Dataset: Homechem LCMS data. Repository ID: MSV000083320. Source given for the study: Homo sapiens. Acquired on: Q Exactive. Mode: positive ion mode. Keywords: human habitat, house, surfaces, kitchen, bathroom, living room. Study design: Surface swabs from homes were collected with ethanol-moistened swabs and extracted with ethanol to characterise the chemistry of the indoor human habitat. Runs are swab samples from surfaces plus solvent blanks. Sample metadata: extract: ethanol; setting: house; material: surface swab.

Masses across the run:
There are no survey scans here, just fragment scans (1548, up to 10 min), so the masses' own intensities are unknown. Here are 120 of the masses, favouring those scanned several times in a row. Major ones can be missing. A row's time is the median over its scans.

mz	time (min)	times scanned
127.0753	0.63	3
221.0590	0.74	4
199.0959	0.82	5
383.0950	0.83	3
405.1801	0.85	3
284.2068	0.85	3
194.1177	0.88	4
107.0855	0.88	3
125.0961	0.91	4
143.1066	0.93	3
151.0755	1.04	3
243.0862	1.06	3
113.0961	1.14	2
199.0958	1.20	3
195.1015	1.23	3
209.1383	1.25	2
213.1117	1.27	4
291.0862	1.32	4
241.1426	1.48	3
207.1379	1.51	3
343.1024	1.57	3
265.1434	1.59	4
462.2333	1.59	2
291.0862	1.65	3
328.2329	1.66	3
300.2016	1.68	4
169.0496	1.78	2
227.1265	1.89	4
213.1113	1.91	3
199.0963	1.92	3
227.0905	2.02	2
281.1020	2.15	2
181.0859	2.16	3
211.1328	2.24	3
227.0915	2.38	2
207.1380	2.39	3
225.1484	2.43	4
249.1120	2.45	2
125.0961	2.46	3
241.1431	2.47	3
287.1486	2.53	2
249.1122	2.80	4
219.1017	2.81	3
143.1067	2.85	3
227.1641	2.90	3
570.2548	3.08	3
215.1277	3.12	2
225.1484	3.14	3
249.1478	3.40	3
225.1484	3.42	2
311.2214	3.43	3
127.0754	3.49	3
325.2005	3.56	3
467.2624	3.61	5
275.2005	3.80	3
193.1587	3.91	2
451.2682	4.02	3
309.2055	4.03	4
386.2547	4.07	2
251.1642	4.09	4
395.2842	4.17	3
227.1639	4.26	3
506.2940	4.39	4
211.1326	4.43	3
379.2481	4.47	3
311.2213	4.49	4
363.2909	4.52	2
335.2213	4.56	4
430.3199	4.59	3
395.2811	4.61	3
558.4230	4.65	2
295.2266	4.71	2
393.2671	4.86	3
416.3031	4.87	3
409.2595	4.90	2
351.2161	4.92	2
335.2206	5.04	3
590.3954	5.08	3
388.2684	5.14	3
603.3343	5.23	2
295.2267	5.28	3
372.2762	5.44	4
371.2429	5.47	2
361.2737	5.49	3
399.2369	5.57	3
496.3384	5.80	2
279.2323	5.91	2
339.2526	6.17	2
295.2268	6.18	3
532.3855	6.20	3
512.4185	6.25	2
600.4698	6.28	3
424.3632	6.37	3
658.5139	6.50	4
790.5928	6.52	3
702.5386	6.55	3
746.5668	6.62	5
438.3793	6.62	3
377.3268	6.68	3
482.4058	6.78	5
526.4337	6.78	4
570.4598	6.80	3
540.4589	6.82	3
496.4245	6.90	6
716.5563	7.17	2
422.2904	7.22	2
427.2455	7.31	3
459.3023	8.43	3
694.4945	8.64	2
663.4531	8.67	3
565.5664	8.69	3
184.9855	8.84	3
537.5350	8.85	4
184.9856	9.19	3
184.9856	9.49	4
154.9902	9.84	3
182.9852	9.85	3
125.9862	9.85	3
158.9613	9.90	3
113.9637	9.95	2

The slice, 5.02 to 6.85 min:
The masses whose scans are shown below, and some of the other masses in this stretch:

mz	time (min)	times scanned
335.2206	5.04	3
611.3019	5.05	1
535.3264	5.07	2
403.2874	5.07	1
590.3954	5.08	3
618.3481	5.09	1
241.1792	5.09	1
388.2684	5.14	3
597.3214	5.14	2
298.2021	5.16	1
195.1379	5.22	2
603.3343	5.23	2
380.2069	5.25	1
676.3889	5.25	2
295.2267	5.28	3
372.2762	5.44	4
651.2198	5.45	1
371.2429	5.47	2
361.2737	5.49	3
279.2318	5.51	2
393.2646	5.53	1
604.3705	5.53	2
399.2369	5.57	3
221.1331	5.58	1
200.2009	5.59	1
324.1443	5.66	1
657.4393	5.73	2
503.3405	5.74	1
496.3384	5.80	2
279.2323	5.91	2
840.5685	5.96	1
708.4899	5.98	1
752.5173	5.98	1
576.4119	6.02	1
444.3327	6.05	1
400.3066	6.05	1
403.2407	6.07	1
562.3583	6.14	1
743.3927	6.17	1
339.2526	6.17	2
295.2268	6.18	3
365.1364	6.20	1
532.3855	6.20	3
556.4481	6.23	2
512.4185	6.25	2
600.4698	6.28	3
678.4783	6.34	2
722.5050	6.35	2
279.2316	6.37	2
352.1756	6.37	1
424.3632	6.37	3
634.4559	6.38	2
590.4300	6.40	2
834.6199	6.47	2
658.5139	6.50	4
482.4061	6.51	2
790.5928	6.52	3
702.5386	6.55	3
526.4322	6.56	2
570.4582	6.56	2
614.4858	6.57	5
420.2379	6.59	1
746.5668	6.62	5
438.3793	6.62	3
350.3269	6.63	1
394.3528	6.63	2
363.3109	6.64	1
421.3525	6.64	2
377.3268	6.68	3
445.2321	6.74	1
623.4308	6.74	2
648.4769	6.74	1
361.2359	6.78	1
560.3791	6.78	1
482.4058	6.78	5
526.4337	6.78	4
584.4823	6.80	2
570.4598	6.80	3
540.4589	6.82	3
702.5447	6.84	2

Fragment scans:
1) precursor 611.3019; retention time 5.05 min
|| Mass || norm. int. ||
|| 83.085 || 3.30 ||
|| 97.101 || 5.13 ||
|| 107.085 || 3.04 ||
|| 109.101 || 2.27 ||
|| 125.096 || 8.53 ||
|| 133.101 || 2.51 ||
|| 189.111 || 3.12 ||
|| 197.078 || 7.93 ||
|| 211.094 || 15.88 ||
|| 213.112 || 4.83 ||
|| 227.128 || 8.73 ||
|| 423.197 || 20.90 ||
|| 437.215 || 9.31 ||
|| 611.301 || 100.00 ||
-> Fragments: 437.215 C21H34NaO8+, 423.197 C20H32NaO8+, 227.128 C12H19O4+, 211.094 C9H16NaO4+. Best ion formula, uncertain: C29H48NaO12+.

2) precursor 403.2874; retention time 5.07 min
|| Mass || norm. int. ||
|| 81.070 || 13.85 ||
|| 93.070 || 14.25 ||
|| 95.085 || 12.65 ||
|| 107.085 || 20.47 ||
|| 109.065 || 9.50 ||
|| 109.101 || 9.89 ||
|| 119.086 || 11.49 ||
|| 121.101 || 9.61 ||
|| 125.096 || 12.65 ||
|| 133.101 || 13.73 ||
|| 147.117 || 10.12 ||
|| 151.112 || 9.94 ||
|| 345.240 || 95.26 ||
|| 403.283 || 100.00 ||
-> Low-mass fragments fit 133.101 C10H13+, 107.085 C8H11+, 95.085 C7H11+, 93.070 C7H9+, 81.070 C6H9+. No confident formula. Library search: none.

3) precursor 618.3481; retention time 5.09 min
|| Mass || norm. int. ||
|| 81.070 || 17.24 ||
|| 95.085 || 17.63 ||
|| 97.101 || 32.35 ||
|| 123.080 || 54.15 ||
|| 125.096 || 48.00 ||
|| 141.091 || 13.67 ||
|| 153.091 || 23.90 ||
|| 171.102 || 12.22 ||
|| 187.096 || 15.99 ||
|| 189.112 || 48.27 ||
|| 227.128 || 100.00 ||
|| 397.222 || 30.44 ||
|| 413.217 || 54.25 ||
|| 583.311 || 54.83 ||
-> Precursor loses H2O + NH3 to 583.311. Best ion formula, uncertain: C30H52NO12+. Another ion of the same compound would help confirm this. Estimated probability 0.64.

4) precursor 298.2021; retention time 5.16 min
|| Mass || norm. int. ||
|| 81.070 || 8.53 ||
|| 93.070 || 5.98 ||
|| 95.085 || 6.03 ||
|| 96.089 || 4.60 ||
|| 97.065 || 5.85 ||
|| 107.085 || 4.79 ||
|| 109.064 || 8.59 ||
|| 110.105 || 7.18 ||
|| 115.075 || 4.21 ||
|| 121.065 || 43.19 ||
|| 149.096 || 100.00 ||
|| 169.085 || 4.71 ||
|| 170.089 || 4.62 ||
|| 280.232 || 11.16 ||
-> Fragments: 149.096 C10H13O+, 121.065 C8H9O+, 109.064 C7H9O+. Best ion formula, uncertain: C16H28NO4+. Estimated probability 0.76.

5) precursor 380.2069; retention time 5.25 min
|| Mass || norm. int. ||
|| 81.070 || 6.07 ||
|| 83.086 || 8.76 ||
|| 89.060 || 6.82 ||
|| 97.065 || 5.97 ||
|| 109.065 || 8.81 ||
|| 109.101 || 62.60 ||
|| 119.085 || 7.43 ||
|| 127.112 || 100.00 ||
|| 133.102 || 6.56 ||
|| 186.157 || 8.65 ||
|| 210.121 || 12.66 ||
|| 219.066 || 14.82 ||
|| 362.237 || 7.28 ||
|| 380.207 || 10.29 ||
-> Likely formula C20H26O6 ([M+NH4]+, ion C20H30NO6+). Estimated probability 0.84.

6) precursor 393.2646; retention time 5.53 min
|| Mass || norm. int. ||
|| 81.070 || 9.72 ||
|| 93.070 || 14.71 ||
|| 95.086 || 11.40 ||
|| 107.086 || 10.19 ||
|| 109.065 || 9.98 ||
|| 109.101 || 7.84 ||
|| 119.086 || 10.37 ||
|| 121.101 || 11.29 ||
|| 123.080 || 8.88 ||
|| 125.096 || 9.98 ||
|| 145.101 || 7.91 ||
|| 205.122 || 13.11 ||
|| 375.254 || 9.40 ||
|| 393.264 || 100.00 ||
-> Precursor loses H2O to 375.254. Ion formula C23H37O5+; adduct and structure open. This scan alone may not settle the call. Estimated probability 0.96.

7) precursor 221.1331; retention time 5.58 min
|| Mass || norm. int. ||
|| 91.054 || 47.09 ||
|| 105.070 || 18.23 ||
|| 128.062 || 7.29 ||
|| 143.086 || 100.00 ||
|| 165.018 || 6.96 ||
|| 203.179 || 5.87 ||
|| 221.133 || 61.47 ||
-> Precursor loses C6H6 to 143.086. Best ion formula, uncertain: C17H17+. Estimated probability 0.88.

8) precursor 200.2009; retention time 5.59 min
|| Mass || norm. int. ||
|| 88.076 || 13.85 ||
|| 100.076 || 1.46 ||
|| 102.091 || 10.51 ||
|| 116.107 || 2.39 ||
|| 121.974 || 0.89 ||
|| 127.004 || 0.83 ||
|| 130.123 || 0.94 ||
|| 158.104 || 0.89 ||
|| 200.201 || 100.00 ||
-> Fragments: 102.091 C5H12NO+, 88.076 C4H10NO+. [M+H]+ of C12H25NO; probably Dodecanamide, CCCCCCCCCCCC(N)=O or a near isomer. Estimated probability 0.82. Class: Fatty Acyls.

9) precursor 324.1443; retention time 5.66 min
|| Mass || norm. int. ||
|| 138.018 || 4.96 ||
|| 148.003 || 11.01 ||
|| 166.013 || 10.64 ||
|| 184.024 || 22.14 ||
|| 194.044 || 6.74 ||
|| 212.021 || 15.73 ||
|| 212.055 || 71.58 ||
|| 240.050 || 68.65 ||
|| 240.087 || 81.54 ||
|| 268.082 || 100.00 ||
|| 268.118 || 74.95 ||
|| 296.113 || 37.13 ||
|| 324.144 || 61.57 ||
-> Precursor loses C2H4 to 296.113, C4H8 to 268.082. Assigned product ions: 268.118 C13H18NO5+, 268.082 C12H14NO6+, 240.087 C11H14NO5+. Likely formula C16H21NO6 ([M+H]+, ion C16H22NO6+). Estimated probability 0.74.

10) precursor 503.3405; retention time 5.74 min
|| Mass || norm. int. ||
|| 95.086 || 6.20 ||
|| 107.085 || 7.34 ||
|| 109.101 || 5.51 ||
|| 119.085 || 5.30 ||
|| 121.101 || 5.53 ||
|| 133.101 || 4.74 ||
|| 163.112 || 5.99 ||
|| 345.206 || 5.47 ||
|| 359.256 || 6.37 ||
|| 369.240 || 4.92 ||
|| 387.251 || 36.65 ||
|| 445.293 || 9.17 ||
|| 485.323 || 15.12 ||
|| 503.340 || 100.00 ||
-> Low-mass fragments fit 163.112 C11H15O+, 119.085 C9H11+, 109.101 C8H13+, 107.085 C8H11+, 95.086 C7H11+. No confident formula. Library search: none.

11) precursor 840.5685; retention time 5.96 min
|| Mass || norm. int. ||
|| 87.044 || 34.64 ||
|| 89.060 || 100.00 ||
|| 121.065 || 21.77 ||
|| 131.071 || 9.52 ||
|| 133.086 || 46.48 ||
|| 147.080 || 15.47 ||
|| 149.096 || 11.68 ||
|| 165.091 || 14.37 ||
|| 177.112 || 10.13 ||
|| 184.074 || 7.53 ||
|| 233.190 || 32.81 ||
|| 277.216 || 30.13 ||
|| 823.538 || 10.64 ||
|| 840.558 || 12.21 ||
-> Fragments: 233.190 C16H25O+, 133.086 C6H13O3+, 89.060 C4H9O2+, 87.044 C4H7O2+. Likely formula C42H78O15 ([M+NH4]+, ion C42H82NO15+). Estimated probability 0.71.

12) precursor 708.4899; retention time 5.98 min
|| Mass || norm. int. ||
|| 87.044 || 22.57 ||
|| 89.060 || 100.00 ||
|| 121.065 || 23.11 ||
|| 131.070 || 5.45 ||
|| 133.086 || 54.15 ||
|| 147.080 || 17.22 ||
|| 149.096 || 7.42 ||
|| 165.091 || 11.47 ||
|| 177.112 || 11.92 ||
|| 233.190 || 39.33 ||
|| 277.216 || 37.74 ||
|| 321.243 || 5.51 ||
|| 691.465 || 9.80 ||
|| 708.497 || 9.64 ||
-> Assigned product ions: 277.216 C18H29O2+, 233.190 C16H25O+, 133.086 C6H13O3+, 121.065 C8H9O+, 89.060 C4H9O2+, 87.044 C4H7O2+. [M+NH4]+ of C36H66O12; best candidate, uncertain: Octoxynol-11, CC(C)(C)CC(C)(C)c1ccc(OCCOCCOCCOCCOCCOCCOCCOCCOCCOCCOCCO)cc1. Estimated probability 0.58.
Structure candidates for C36H66O12 [M+NH4]+, most likely first:
- 0.58 Octoxynol-11, CC(C)(C)CC(C)(C)c1ccc(OCCOCCOCCOCCOCCOCCOCCOCCOCCOCCOCCO)cc1
- 0.08 CCCCCCCCc1ccc(OCCOCCOCCOCCOCCOCCOCCOCCOCCOCCOCCO)cc1
- 0.34 other

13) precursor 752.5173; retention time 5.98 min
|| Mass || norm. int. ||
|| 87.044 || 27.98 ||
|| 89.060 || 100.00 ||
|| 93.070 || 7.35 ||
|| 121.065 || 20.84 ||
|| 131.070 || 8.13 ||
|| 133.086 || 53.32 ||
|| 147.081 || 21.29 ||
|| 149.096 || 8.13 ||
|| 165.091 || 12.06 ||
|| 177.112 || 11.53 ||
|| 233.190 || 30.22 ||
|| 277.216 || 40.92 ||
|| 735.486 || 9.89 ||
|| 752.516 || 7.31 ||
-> [M+NH4]+ of C38H70O13; best candidate, uncertain: CC(C)(C)CC(C)(C)c1ccc(OCCOCCOCCOCCOCCOCCOCCOCCOCCOCCOCCOCCO)cc1. Estimated probability 0.58. Class: Benzene and substituted derivatives.
Structure candidates for C38H70O13 [M+NH4]+, most likely first:
- 0.58 CC(C)(C)CC(C)(C)c1ccc(OCCOCCOCCOCCOCCOCCOCCOCCOCCOCCOCCOCCO)cc1
- 0.08 CCCCCCCCc1ccc(OCCOCCOCCOCCOCCOCCOCCOCCOCCOCCOCCOCCO)cc1
- 0.34 other

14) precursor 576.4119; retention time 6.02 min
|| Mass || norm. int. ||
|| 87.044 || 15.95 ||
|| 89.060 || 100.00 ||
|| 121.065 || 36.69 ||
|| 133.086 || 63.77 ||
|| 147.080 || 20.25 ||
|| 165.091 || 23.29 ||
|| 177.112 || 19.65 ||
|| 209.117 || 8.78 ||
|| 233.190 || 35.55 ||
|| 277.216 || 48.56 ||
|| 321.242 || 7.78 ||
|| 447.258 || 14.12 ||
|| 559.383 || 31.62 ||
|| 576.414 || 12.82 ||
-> Fragment formulas: 277.216 C18H29O2+, 133.086 C6H13O3+, 121.065 C8H9O+, 89.060 C4H9O2+. [M+NH4]+ of C30H54O9; best candidate, uncertain: Anapoe-X-114, CC(C)(C)CC(C)(C)c1ccc(OCCOCCOCCOCCOCCOCCOCCOCCO)cc1. Estimated probability 0.52.
Structure candidates for C30H54O9 [M+NH4]+, most likely first:
- 0.52 Anapoe-X-114, CC(C)(C)CC(C)(C)c1ccc(OCCOCCOCCOCCOCCOCCOCCOCCO)cc1
- 0.11 CCCCCCCCc1ccc(OCCOCCOCCOCCOCCOCCOCCOCCO)cc1
- 0.37 other

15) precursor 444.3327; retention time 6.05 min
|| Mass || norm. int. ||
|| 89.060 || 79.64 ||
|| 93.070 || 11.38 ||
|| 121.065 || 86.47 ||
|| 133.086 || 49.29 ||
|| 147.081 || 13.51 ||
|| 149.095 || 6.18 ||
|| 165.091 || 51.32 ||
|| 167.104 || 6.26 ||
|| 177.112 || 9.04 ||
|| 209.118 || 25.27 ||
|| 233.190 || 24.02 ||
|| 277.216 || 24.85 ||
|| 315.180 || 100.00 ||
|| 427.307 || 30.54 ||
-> Precursor loses NH3 to 427.307. Fragment formulas: 315.180 C16H27O6+, 121.065 C8H9O+. Likely CC(C)(C)CC(C)(C)c1ccc(OCCOCCOCCOCCOCCO)cc1 (C24H42O6, [M+NH4]+). Estimated probability 0.76.
Structure candidates for C24H42O6 [M+NH4]+, most likely first:
- 0.76 CC(C)(C)CC(C)(C)c1ccc(OCCOCCOCCOCCOCCO)cc1
- 0.24 other

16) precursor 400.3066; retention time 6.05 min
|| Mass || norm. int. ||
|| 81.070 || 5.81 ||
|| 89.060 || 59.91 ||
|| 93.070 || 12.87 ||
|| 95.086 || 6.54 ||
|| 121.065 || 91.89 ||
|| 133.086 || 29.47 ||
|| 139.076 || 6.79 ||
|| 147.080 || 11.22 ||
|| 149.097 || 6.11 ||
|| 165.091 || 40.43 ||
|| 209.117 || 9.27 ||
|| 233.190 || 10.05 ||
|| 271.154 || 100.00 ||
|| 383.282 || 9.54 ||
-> Assigned ions: 271.154 C14H23O5+, 209.117 C12H17O3+, 165.091 C10H13O2+, 147.080 C10H11O+, 121.065 C8H9O+, 93.070 C7H9+. Likely Triton X-45(n=4), CC(C)(C)CC(C)(C)c1ccc(OCCOCCOCCOCCO)cc1 (C22H38O5, [M+NH4]+). Estimated probability 0.77. Class: Benzene and substituted derivatives.
Structure candidates for C22H38O5 [M+NH4]+, most likely first:
- 0.77 Triton X-45(n=4), CC(C)(C)CC(C)(C)c1ccc(OCCOCCOCCOCCO)cc1
- 0.23 other

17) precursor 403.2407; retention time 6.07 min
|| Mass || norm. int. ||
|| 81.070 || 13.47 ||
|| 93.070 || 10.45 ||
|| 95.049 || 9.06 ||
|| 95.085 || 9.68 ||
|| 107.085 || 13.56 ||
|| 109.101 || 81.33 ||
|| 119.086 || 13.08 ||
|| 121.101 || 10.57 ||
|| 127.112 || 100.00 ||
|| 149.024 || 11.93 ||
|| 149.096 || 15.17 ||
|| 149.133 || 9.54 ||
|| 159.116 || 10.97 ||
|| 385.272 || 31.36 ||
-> Low-mass fragments fit 149.096 C10H13O+, 127.112 C8H15O+, 109.101 C8H13+, 107.085 C8H11+, 81.070 C6H9+. No confident formula. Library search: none.

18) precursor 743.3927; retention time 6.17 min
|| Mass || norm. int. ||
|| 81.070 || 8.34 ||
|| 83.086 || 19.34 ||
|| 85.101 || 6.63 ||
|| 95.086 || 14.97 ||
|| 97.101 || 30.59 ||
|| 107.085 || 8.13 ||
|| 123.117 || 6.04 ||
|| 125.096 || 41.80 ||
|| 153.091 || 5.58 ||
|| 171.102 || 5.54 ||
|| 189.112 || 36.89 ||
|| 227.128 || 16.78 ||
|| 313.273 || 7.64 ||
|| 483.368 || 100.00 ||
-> Low-mass fragments fit 107.085 C8H11+, 97.101 C7H13+, 95.086 C7H11+, 83.086 C6H11+, 81.070 C6H9+. Formula candidates: C41H60O10P+, score 0.17; C31H59N4O16+, score 0.14. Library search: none.

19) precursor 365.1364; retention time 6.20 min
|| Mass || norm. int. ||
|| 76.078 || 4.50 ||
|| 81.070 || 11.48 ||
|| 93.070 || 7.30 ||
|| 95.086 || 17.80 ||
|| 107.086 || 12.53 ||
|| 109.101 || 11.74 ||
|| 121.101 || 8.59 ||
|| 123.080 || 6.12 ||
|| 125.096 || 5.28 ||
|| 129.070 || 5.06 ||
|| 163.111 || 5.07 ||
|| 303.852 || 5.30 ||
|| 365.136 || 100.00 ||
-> Likely formula C20H22O5 ([M+Na]+, ion C20H22NaO5+). This scan alone may not settle the call. Estimated probability 0.79.

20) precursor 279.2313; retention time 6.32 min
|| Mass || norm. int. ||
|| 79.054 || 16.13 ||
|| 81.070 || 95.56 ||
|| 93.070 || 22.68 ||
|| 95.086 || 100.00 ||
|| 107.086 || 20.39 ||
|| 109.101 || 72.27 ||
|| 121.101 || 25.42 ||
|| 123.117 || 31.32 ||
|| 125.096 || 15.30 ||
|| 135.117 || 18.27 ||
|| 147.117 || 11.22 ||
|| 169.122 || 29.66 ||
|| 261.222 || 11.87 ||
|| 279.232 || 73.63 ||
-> Precursor loses H2O to 261.222. Likely the lipid FA 18:3 (C18H30O2, [M+H]+). Estimated probability 0.82.

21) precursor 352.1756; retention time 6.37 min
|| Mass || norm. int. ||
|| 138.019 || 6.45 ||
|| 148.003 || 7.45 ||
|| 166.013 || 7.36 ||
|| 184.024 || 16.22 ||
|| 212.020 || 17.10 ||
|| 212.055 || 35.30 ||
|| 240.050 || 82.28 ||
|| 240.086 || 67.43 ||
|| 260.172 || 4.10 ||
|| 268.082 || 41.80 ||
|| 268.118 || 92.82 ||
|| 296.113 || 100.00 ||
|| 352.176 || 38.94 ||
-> Precursor loses C4H8 to 296.113. Best ion formula, uncertain: C18H26NO6+. Estimated probability 0.58.

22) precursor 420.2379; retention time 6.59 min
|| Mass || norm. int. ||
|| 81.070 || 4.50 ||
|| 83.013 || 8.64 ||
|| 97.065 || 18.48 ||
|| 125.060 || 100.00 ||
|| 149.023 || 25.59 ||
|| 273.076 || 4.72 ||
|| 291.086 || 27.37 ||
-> Likely formula C23H30O6 ([M+NH4]+, ion C23H34NO6+). Estimated probability 0.90. Class: Benzene and substituted derivatives.

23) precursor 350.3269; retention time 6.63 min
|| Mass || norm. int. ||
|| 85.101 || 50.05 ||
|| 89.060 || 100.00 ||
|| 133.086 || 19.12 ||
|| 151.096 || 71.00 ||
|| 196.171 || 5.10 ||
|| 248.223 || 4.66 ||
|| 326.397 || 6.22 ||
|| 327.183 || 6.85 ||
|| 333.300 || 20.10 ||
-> Precursor loses NH3 to 333.300. [M+NH4]+ of C19H40O4; a weak lead is 2-[2-(2-tridecoxyethoxy)ethoxy]ethanol, CCCCCCCCCCCCCOCCOCCOCCO or something close to it. Estimated probability 0.56. Class: Organooxygen compounds.

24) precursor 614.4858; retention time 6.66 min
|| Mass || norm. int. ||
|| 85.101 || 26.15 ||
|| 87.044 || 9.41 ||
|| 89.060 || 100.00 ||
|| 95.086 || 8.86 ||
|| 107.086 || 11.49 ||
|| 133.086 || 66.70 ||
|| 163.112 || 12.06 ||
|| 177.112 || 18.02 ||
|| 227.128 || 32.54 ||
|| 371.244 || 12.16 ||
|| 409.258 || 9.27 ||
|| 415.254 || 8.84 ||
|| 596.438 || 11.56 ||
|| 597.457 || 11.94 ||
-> Likely formula C31H64O10 ([M+NH4]+, ion C31H68NO10+). Estimated probability 0.91. Class: Organooxygen compounds. This scan alone may not settle the call.

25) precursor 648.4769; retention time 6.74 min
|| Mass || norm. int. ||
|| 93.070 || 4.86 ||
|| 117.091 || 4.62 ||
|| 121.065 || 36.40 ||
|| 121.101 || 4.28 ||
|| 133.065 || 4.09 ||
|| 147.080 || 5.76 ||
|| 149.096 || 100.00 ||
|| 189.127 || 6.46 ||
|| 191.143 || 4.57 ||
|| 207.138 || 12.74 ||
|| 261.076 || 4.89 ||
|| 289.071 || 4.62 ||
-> Low-mass fragments fit 149.096 C10H13O+, 121.065 C8H9O+. No confident formula. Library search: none.

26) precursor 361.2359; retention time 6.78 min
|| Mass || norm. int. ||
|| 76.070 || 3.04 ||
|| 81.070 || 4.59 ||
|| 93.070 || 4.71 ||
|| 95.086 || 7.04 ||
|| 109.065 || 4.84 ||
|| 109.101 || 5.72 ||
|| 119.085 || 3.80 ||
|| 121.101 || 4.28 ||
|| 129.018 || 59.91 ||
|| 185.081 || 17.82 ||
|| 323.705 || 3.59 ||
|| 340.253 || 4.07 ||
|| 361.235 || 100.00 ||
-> Likely formula C20H34O4 ([M+Na]+, ion C20H34NaO4+). This scan alone may not settle the call. Estimated probability 0.88.
Structure candidates for C20H34O4 [M+Na]+, most likely first:
- 0.39 aphidicolin, CC1(CO)C(O)CCC2(C)C1CCC1CC3CC12CCC3(O)CO
- 0.08 CC1CCC2C(C)(CO)C(O)CCC2(C)C12CCC1(CCOC1)O2
- 0.06 Kirenol, CC1(C(O)CO)C=C2CCC3C(C)(CO)CC(O)CC3(C)C2CC1
- 0.47 other

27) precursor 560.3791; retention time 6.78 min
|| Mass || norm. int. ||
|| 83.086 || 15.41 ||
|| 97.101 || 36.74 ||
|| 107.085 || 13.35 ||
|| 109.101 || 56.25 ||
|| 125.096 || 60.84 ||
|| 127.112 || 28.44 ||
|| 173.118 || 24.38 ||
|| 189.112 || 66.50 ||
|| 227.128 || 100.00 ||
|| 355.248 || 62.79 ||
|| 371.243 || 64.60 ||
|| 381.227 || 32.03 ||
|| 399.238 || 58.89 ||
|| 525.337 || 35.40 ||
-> Assigned product ions: 371.243 C20H35O6+, 227.128 C12H19O4+, 189.112 C9H17O4+. Best ion formula, uncertain: C29H54NO9+.

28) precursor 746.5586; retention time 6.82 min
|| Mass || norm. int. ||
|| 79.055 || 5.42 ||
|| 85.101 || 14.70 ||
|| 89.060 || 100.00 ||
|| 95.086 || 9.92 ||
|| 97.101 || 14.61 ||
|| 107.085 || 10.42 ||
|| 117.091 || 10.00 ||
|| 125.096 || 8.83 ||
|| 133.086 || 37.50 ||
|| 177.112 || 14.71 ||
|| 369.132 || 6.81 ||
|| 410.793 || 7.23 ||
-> Likely formula C37H76O13 ([M+NH4]+, ion C37H80NO13+). Estimated probability 0.73.
Structure candidates for C37H76O13 [M+NH4]+, most likely first:
- 0.37 CCCCCCCCCCCCCOCCOCCOCCOCCOCCOCCOCCOCCOCCOCCOCCOCCO
- 0.04 CC(C)CCCCCCCCCCOCCOCCOCCOCCOCCOCCOCCOCCOCCOCCOCCOCCO
- 0.59 other

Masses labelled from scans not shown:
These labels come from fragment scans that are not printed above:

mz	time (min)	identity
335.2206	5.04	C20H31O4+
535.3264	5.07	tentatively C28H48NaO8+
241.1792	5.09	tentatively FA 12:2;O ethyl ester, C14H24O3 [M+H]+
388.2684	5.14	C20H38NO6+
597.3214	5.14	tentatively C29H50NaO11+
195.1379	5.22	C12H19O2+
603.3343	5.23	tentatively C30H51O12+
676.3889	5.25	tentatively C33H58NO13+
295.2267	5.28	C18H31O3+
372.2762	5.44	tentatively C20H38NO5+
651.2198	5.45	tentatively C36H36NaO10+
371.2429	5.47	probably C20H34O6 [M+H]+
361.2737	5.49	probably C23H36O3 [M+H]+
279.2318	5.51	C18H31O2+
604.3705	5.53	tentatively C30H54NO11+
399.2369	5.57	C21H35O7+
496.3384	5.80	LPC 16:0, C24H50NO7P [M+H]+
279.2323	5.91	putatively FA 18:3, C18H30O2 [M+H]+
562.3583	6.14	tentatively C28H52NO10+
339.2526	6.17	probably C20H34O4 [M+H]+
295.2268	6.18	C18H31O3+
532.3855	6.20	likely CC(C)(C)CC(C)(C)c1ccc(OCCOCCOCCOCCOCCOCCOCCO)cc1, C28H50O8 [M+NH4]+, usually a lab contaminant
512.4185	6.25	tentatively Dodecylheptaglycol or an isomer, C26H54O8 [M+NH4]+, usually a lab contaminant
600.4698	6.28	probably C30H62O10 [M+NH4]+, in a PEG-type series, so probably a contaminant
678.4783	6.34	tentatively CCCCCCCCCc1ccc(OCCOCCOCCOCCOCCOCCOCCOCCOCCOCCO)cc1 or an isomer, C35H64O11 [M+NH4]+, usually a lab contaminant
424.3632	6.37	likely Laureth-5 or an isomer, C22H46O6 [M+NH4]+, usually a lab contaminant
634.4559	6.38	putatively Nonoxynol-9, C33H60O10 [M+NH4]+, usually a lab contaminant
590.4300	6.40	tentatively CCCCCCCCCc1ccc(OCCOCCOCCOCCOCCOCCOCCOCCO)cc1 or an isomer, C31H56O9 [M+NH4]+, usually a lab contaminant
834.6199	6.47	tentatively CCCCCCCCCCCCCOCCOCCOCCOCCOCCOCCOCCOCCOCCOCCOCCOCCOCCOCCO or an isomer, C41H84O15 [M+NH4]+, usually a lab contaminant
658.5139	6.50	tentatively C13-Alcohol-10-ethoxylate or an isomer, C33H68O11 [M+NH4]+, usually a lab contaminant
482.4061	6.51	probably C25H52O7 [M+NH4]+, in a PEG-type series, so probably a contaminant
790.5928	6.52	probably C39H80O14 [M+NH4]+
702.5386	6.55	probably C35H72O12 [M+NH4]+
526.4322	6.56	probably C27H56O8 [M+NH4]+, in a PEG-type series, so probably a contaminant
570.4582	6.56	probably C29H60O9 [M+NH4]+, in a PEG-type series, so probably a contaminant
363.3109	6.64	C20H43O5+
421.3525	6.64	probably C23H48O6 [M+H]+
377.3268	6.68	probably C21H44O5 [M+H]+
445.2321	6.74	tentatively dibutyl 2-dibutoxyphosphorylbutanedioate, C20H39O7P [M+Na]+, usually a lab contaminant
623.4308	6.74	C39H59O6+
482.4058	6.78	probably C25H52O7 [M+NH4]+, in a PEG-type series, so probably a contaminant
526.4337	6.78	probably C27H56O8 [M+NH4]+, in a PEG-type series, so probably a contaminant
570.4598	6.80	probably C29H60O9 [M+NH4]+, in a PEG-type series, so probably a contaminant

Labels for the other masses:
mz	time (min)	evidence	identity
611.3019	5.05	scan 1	tentatively C29H48NaO12+
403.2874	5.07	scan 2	unlabelled
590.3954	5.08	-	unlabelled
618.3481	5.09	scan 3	tentatively C30H52NO12+
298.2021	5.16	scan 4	tentatively C16H28NO4+
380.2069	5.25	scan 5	probably C20H26O6 [M+NH4]+
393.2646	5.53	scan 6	probably C23H37O5+
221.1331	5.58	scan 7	tentatively C17H17+
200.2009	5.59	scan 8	likely Dodecanamide or an isomer, C12H25NO [M+H]+, usually a lab contaminant
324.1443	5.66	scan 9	probably C16H21NO6 [M+H]+
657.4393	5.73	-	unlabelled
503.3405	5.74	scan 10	unlabelled
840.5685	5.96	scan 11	probably C42H78O15 [M+NH4]+, in a PEG-type series, so probably a contaminant
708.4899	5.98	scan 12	tentatively Octoxynol-11, C36H66O12 [M+NH4]+, usually a lab contaminant
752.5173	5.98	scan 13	tentatively CC(C)(C)CC(C)(C)c1ccc(OCCOCCOCCOCCOCCOCCOCCOCCOCCOCCOCCOCCO)cc1, C38H70O13 [M+NH4]+, usually a lab contaminant
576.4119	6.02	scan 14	tentatively Anapoe-X-114, C30H54O9 [M+NH4]+, usually a lab contaminant
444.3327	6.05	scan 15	likely CC(C)(C)CC(C)(C)c1ccc(OCCOCCOCCOCCOCCO)cc1, C24H42O6 [M+NH4]+, usually a lab contaminant
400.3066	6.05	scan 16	likely Triton X-45(n=4), C22H38O5 [M+NH4]+, usually a lab contaminant
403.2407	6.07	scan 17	unlabelled
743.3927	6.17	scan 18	unlabelled
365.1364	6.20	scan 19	probably C20H22O5 [M+Na]+
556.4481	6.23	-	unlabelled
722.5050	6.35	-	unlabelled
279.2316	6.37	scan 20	likely FA 18:3, C18H30O2 [M+H]+
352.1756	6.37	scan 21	tentatively C18H26NO6+
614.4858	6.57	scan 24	probably C31H64O10 [M+NH4]+
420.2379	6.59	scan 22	probably C23H30O6 [M+NH4]+
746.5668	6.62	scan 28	probably C37H76O13 [M+NH4]+
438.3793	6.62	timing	probably [M+NH4]+ of the molecule that gives 421.3525 (C23H48O6)
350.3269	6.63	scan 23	tentatively 2-[2-(2-tridecoxyethoxy)ethoxy]ethanol or an isomer, C19H40O4 [M+NH4]+, usually a lab contaminant
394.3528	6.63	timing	probably [M+NH4]+ of the molecule that gives 377.3268 (C21H44O5)
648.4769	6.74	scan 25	unlabelled
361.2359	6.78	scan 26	probably C20H34O4 [M+Na]+
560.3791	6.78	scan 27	tentatively C29H54NO9+
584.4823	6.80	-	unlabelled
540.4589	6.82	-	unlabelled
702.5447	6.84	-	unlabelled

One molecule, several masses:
- At 6.64 min, 2 masses probably come from one molecule, C23H48O6: 421.3525 [M+H]+ and 438.3793 [M+NH4]+.
- At 6.68 min, 2 masses probably come from one molecule, C21H44O5: 377.3268 [M+H]+ and 394.3528 [M+NH4]+.